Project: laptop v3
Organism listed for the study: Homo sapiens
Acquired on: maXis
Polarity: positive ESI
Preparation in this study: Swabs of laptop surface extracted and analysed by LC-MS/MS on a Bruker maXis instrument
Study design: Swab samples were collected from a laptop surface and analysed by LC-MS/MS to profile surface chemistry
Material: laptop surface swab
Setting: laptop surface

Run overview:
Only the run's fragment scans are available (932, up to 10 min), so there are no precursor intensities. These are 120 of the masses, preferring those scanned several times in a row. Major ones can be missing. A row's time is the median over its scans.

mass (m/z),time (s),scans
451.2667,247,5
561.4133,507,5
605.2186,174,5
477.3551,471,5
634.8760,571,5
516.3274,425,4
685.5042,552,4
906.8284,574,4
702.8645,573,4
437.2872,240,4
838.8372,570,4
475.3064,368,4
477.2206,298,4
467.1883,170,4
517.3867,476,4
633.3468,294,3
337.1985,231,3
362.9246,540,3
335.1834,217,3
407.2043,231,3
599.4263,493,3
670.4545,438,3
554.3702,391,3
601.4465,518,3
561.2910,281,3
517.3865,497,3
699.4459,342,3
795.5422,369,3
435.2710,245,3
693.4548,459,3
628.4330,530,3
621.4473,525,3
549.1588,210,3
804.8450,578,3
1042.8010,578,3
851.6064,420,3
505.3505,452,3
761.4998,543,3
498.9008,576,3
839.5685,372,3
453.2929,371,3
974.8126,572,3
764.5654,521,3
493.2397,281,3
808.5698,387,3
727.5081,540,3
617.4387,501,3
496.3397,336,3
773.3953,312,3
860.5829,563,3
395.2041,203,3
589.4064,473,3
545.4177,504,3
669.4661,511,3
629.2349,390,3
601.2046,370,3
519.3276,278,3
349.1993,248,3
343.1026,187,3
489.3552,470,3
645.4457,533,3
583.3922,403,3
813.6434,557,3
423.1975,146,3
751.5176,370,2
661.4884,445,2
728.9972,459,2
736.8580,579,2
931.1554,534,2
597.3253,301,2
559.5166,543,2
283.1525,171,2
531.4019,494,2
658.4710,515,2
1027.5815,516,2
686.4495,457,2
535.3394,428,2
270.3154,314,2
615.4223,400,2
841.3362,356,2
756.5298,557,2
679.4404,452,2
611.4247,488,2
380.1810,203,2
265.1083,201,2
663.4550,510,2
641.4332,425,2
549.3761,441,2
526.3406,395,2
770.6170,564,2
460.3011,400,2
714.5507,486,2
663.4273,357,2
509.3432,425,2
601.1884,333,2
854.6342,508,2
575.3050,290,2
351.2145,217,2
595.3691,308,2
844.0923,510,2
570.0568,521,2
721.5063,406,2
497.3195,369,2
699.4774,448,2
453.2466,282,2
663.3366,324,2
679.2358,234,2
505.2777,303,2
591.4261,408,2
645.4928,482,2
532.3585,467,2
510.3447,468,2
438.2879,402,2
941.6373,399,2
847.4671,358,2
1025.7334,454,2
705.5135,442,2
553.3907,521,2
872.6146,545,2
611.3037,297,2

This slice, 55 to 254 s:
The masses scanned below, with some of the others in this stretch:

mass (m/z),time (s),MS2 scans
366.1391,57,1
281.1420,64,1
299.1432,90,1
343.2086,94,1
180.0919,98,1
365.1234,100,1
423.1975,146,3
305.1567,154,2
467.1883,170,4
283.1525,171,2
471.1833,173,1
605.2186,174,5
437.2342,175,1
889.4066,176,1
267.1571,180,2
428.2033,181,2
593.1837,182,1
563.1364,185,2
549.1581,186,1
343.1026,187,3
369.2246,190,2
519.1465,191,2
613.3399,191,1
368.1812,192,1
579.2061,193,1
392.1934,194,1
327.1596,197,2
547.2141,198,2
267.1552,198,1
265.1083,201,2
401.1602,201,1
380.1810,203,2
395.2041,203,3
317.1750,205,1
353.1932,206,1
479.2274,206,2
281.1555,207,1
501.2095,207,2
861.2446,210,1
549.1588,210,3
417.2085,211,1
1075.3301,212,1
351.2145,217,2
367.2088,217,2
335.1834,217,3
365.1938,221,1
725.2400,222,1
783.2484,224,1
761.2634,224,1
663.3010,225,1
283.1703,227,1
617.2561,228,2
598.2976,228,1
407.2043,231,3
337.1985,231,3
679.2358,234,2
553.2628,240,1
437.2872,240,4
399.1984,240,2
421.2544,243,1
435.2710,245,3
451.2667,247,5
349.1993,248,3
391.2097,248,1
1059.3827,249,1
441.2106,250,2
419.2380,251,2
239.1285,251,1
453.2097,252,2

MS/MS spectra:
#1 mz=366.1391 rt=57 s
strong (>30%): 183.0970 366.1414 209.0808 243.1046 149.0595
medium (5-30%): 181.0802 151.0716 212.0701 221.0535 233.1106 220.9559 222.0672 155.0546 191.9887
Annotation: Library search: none. No confident formula.

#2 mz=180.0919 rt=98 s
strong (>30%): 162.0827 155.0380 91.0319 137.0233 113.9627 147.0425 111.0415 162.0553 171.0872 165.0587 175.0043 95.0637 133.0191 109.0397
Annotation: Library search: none. No confident formula.

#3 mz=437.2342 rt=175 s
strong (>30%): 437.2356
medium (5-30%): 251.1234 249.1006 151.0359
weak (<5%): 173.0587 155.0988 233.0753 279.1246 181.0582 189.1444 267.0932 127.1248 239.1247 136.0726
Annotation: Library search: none. No confident formula.

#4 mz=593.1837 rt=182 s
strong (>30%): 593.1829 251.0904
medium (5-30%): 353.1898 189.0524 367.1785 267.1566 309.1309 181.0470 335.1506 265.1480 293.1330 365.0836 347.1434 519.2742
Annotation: Tentative composition C26H34NaO14+. Estimated probability 0.55.
Peak assignments: 181.0470 C7H10NaO4+; 189.0524 C9H10NaO3+; 267.1566 C13H24NaO4+; 293.1330 C23H17+; 309.1309 C14H22NaO6+; 335.1506 C18H23O6+; 365.0836 C15H18NaO9+; 593.1829 C26H34NaO14+ (precursor)

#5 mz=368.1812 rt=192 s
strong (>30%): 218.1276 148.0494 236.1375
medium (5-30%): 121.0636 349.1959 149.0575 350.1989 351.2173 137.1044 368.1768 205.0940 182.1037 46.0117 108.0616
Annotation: Ion C17H26N3O6+, likely [M+H]+ of C17H25N3O6; structure open. A better scan would help confirm this. Estimated probability 0.70.
Peak assignments: 121.0636 C6H7N3+•; 148.0494 C7H6N3O+; 149.0575 C7H7N3O+•; 182.1037 C9H14N2O2+•; 218.1276 C12H16N3O+

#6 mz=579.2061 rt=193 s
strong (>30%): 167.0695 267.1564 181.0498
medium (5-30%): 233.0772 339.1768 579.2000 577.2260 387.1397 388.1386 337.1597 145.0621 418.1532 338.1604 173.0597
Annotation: Tentative composition C28H35O13+. A better scan would help confirm this.

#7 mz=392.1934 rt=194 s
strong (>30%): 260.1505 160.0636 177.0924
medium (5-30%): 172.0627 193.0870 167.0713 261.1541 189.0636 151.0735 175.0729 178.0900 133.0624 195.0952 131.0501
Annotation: Tentative composition C18H26N5O5+. Estimated probability 0.58.
Peak assignments: 131.0501 C9H7O+; 151.0735 C7H9N3O+•; 160.0636 C9H8N2O+•; 175.0729 C9H9N3O+•; 193.0870 C11H13O3+; 260.1505 C13H18N5O+

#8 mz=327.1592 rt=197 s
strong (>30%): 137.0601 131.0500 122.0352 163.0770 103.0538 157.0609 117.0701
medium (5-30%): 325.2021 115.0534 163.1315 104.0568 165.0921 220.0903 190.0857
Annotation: Ion C20H23O4+, likely [M+H]+ of C20H22O4; structure open.

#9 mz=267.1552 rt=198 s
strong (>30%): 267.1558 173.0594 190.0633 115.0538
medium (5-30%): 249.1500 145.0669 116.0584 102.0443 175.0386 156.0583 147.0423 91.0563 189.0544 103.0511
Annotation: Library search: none. No confident formula.

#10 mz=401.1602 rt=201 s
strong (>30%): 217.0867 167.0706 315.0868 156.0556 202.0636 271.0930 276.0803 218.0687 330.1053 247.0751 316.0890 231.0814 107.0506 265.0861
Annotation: Tentative composition C22H25O7+. A better scan would help confirm this.

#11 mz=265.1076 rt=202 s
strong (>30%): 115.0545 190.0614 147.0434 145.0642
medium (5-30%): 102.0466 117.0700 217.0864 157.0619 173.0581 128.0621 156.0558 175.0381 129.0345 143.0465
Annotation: Ion C14H17O5+, likely [M+H]+ of C14H16O5; structure open. Estimated probability 0.73.
Structure candidates for C14H16O5 [M+H]+, most likely first: COC(=O)C=CC=Cc1cc(OC)c(O)c(OC)c1 (10%); something else (90%)
Peak assignments: 102.0466 C8H6+•; 115.0545 C9H7+; 117.0700 C9H9+; 128.0621 C10H8+•; 145.0642 C10H9O+; 147.0434 C9H7O2+; 156.0558 C11H8O+•; 175.0381 C10H7O3+; 190.0614 C11H10O3+•; 217.0864 C13H13O3+

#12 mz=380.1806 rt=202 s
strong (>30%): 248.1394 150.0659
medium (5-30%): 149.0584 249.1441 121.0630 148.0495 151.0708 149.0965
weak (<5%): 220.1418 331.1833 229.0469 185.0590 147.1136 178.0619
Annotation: Likely CCCCCC(=O)Cc1cnc2ccn(C3OC(CO)C(O)C3O)c(=O)n12 (C18H25N3O6, [M+H]+). Estimated probability 0.73.
Structure candidates for C18H25N3O6 [M+H]+, most likely first: CCCCCC(=O)Cc1cnc2ccn(C3OC(CO)C(O)C3O)c(=O)n12 (73%); something else (27%)
Peak assignments: 121.0630 C6H7N3+•; 148.0495 C7H6N3O+; 149.0584 C7H7N3O+•; 149.0965 C10H13O+; 150.0659 C7H8N3O+; 248.1394 C13H18N3O2+

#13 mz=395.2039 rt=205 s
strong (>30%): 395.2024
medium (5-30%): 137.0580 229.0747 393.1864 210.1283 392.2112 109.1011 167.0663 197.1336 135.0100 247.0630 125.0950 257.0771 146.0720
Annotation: Composition C19H32NaO7+; not identified further. This ion alone may not settle the call.

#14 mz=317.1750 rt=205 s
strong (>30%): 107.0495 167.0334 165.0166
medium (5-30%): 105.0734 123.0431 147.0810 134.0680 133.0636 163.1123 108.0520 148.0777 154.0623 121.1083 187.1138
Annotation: Ion C19H25O4+, likely [M+H]+ of C19H24O4; structure open. Estimated probability 0.82.
Peak assignments: 107.0495 C7H7O+; 123.0431 C7H7O2+; 147.0810 C10H11O+; 163.1123 C11H15O+; 167.0334 C8H7O4+

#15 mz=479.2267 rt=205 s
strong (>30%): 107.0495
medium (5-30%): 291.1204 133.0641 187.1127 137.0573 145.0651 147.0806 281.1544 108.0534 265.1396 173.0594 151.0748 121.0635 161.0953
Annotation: [M+H]+ of C25H34O9; a weak lead is OCC1OC(OC(CCc2ccc(O)cc2)CC(O)CCc2ccc(O)cc2)C(O)C(O)C1O or something close to it. Estimated probability 0.51.
Structure candidates for C25H34O9 [M+H]+, most likely first: OCC1OC(OC(CCc2ccc(O)cc2)CC(O)CCc2ccc(O)cc2)C(O)C(O)C1O (19%); OCC1OC(OC(CCc2ccc(O)cc2)C(O)CCCc2ccc(O)cc2)C(O)C(O)C1O (6%); something else (75%)
Peak assignments: 107.0495 C7H7O+; 133.0641 C9H9O+; 145.0651 C10H9O+; 147.0806 C10H11O+; 151.0748 C9H11O2+; 161.0953 C11H13O+; 173.0594 C11H9O2+; 187.1127 C13H15O+; 281.1544 C19H21O2+

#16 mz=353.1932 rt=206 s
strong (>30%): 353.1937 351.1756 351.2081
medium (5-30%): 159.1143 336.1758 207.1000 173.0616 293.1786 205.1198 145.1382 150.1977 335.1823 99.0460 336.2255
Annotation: Tentative composition C17H30NaO6+.

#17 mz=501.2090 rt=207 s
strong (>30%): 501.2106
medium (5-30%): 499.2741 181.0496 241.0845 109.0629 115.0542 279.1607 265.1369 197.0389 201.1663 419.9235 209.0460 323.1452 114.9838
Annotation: Elutes with scan 15, and the two masses fit one molecule, C25H34O9, as [M+H]+ there and [M+Na]+ here. That would make the ion C25H34NaO9+.

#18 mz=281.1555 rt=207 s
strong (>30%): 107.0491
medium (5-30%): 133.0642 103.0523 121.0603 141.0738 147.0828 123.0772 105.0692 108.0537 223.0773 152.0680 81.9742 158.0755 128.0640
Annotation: Tentative composition C19H21O2+. A better scan would help confirm this. Estimated probability 0.74.
Peak assignments: 105.0692 C8H9+; 107.0491 C7H7O+; 133.0642 C9H9O+

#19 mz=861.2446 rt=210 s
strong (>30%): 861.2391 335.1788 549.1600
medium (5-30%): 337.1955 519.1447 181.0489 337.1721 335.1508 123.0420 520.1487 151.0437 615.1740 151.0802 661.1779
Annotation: Ion C38H46NaO21+, likely [M+Na]+ of C38H46O21; structure open. This ion alone may not settle the call. Estimated probability 0.75.
Peak assignments: 123.0420 C5H8NaO2+; 181.0489 C9H9O4+; 335.1508 C18H23O6+; 337.1955 C26H25+; 519.1447 C23H28NaO12+; 861.2391 C38H46NaO21+ (precursor)

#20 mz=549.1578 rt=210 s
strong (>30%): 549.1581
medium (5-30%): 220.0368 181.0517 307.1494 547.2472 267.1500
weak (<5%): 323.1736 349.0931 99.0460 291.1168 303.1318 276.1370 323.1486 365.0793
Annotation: Tentative composition C24H30NaO13+. A better scan would help confirm this.

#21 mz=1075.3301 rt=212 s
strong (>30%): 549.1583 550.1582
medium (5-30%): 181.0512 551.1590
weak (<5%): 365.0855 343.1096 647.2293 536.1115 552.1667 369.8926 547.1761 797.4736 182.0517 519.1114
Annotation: Tentative composition C48H60NaO26+. This ion alone may not settle the call. Some main peaks are unassigned, so the spectrum may be mixed.

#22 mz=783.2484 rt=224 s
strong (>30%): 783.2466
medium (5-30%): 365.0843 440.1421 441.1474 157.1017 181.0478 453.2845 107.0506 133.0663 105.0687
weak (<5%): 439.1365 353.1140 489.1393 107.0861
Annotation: Ion C37H44NaO17+, likely [M+Na]+ of C37H44O17; structure open. This ion alone may not settle the call. Estimated probability 0.90.
Peak assignments: 107.0861 C8H11+; 157.1017 C12H13+; 181.0478 C7H10NaO4+; 353.1140 C22H18NaO3+; 440.1421 C22H25NaO8+•; 441.1474 C13H29O16+; 783.2466 C37H44NaO17+ (precursor)

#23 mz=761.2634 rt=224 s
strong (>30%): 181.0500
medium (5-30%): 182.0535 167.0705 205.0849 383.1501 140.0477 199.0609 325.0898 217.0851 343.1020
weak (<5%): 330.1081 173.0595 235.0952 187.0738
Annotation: Elutes with scan 22, and the two masses fit one molecule, C37H44O17, as [M+Na]+ there and [M+H]+ here. So this ion is probably C37H45O17+.
Peak assignments: 167.0705 C9H11O3+; 181.0500 C9H9O4+; 199.0609 C9H11O5+; 205.0849 C12H13O3+; 217.0851 C13H13O3+; 325.0898 C15H17O8+; 343.1020 C15H19O9+; 383.1501 C22H23O6+

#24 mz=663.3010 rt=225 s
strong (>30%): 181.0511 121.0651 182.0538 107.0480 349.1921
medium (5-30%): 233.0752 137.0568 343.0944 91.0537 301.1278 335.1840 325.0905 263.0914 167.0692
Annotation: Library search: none. No confident formula. By mass alone: 121.0651 C8H9O+, 91.0537 C7H7+. Commonly read as 91.0537 (benzyl or tropylium), though other structures fit.

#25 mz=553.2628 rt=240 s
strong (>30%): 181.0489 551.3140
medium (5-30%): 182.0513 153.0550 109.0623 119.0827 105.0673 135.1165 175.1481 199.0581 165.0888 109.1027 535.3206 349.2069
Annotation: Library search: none. No confident formula. By mass alone: 153.0550 C8H9O3+, 135.1165 C10H15+.

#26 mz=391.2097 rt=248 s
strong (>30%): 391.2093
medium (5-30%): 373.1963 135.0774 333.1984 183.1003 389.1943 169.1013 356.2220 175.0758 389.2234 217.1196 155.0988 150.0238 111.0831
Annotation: Tentative composition C20H32NaO6+.

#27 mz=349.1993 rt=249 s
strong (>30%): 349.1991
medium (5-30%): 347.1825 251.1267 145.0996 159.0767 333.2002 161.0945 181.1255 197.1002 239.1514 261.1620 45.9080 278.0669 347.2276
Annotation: Tentative composition C20H29O5+. A better scan would help confirm this.

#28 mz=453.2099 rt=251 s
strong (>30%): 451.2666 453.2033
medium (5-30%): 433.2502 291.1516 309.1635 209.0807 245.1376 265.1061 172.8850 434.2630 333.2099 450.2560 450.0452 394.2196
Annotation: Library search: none. No confident formula.

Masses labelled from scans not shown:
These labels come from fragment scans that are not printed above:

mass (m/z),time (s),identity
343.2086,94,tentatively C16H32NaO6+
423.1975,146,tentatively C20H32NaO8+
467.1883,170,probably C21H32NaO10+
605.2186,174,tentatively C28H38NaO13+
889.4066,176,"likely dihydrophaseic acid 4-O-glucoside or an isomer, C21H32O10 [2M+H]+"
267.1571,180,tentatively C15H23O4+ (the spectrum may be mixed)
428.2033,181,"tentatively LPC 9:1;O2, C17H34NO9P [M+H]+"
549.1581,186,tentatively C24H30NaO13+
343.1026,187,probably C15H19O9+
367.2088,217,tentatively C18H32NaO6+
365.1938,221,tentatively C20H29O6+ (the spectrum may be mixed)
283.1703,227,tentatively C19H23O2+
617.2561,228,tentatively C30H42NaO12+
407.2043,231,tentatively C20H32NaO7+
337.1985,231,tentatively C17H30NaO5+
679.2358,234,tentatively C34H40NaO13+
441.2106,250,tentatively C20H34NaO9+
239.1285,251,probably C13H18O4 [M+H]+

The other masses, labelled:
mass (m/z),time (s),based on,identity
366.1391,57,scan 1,unassigned
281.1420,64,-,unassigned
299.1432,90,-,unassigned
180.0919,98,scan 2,unassigned
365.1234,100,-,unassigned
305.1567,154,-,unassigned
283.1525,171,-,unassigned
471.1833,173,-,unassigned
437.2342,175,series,"probably a PEG-type polymer or detergent, one of a series with steps of C2H4O"
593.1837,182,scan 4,tentatively C26H34NaO14+
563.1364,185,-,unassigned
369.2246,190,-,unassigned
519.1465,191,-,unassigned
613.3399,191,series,"probably a PEG-type polymer or detergent, one of a series with steps of C2H4O"
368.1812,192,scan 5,probably C17H25N3O6 [M+H]+
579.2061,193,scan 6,tentatively C28H35O13+
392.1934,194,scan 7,tentatively C18H26N5O5+
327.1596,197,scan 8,probably C20H22O4 [M+H]+
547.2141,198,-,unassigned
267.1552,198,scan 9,unassigned
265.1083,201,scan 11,probably C14H16O5 [M+H]+
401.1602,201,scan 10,tentatively C22H25O7+
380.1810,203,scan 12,"likely CCCCCC(=O)Cc1cnc2ccn(C3OC(CO)C(O)C3O)c(=O)n12, C18H25N3O6 [M+H]+"
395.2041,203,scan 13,probably C19H32NaO7+
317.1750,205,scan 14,probably C19H24O4 [M+H]+
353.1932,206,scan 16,tentatively C17H30NaO6+
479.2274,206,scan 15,"tentatively OCC1OC(OC(CCc2ccc(O)cc2)CC(O)CCc2ccc(O)cc2)C(O)C(O)C1O or an isomer, C25H34O9 [M+H]+"
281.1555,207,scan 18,tentatively C19H21O2+
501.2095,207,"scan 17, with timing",probably [M+Na]+ of the molecule that gives 479.2274 (C25H34O9)
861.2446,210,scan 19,probably C38H46O21 [M+Na]+
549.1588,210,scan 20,tentatively C24H30NaO13+
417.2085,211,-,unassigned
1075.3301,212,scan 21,tentatively C48H60NaO26+ (the spectrum may be mixed)
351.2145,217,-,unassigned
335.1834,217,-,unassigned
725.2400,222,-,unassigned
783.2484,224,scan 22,probably C37H44O17 [M+Na]+
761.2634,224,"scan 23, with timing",probably [M+H]+ of the molecule that gives 783.2484 (C37H44O17)
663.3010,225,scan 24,unassigned
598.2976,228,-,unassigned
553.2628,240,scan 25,unassigned
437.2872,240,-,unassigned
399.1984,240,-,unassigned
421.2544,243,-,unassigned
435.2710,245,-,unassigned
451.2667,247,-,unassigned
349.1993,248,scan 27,tentatively C20H29O5+
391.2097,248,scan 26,tentatively C20H32NaO6+
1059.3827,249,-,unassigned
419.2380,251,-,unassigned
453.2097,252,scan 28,unassigned

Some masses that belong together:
- At 206 s, 2 masses probably come from one molecule, tentatively OCC1OC(OC(CCc2ccc(O)cc2)CC(O)CCc2ccc(O)cc2)C(O)C(O)C1O or an isomer (C25H34O9): 479.2274 [M+H]+ and 501.2095 [M+Na]+.
- At 224 s, 2 masses probably come from one molecule, C37H44O17: 783.2484 [M+Na]+ and 761.2634 [M+H]+.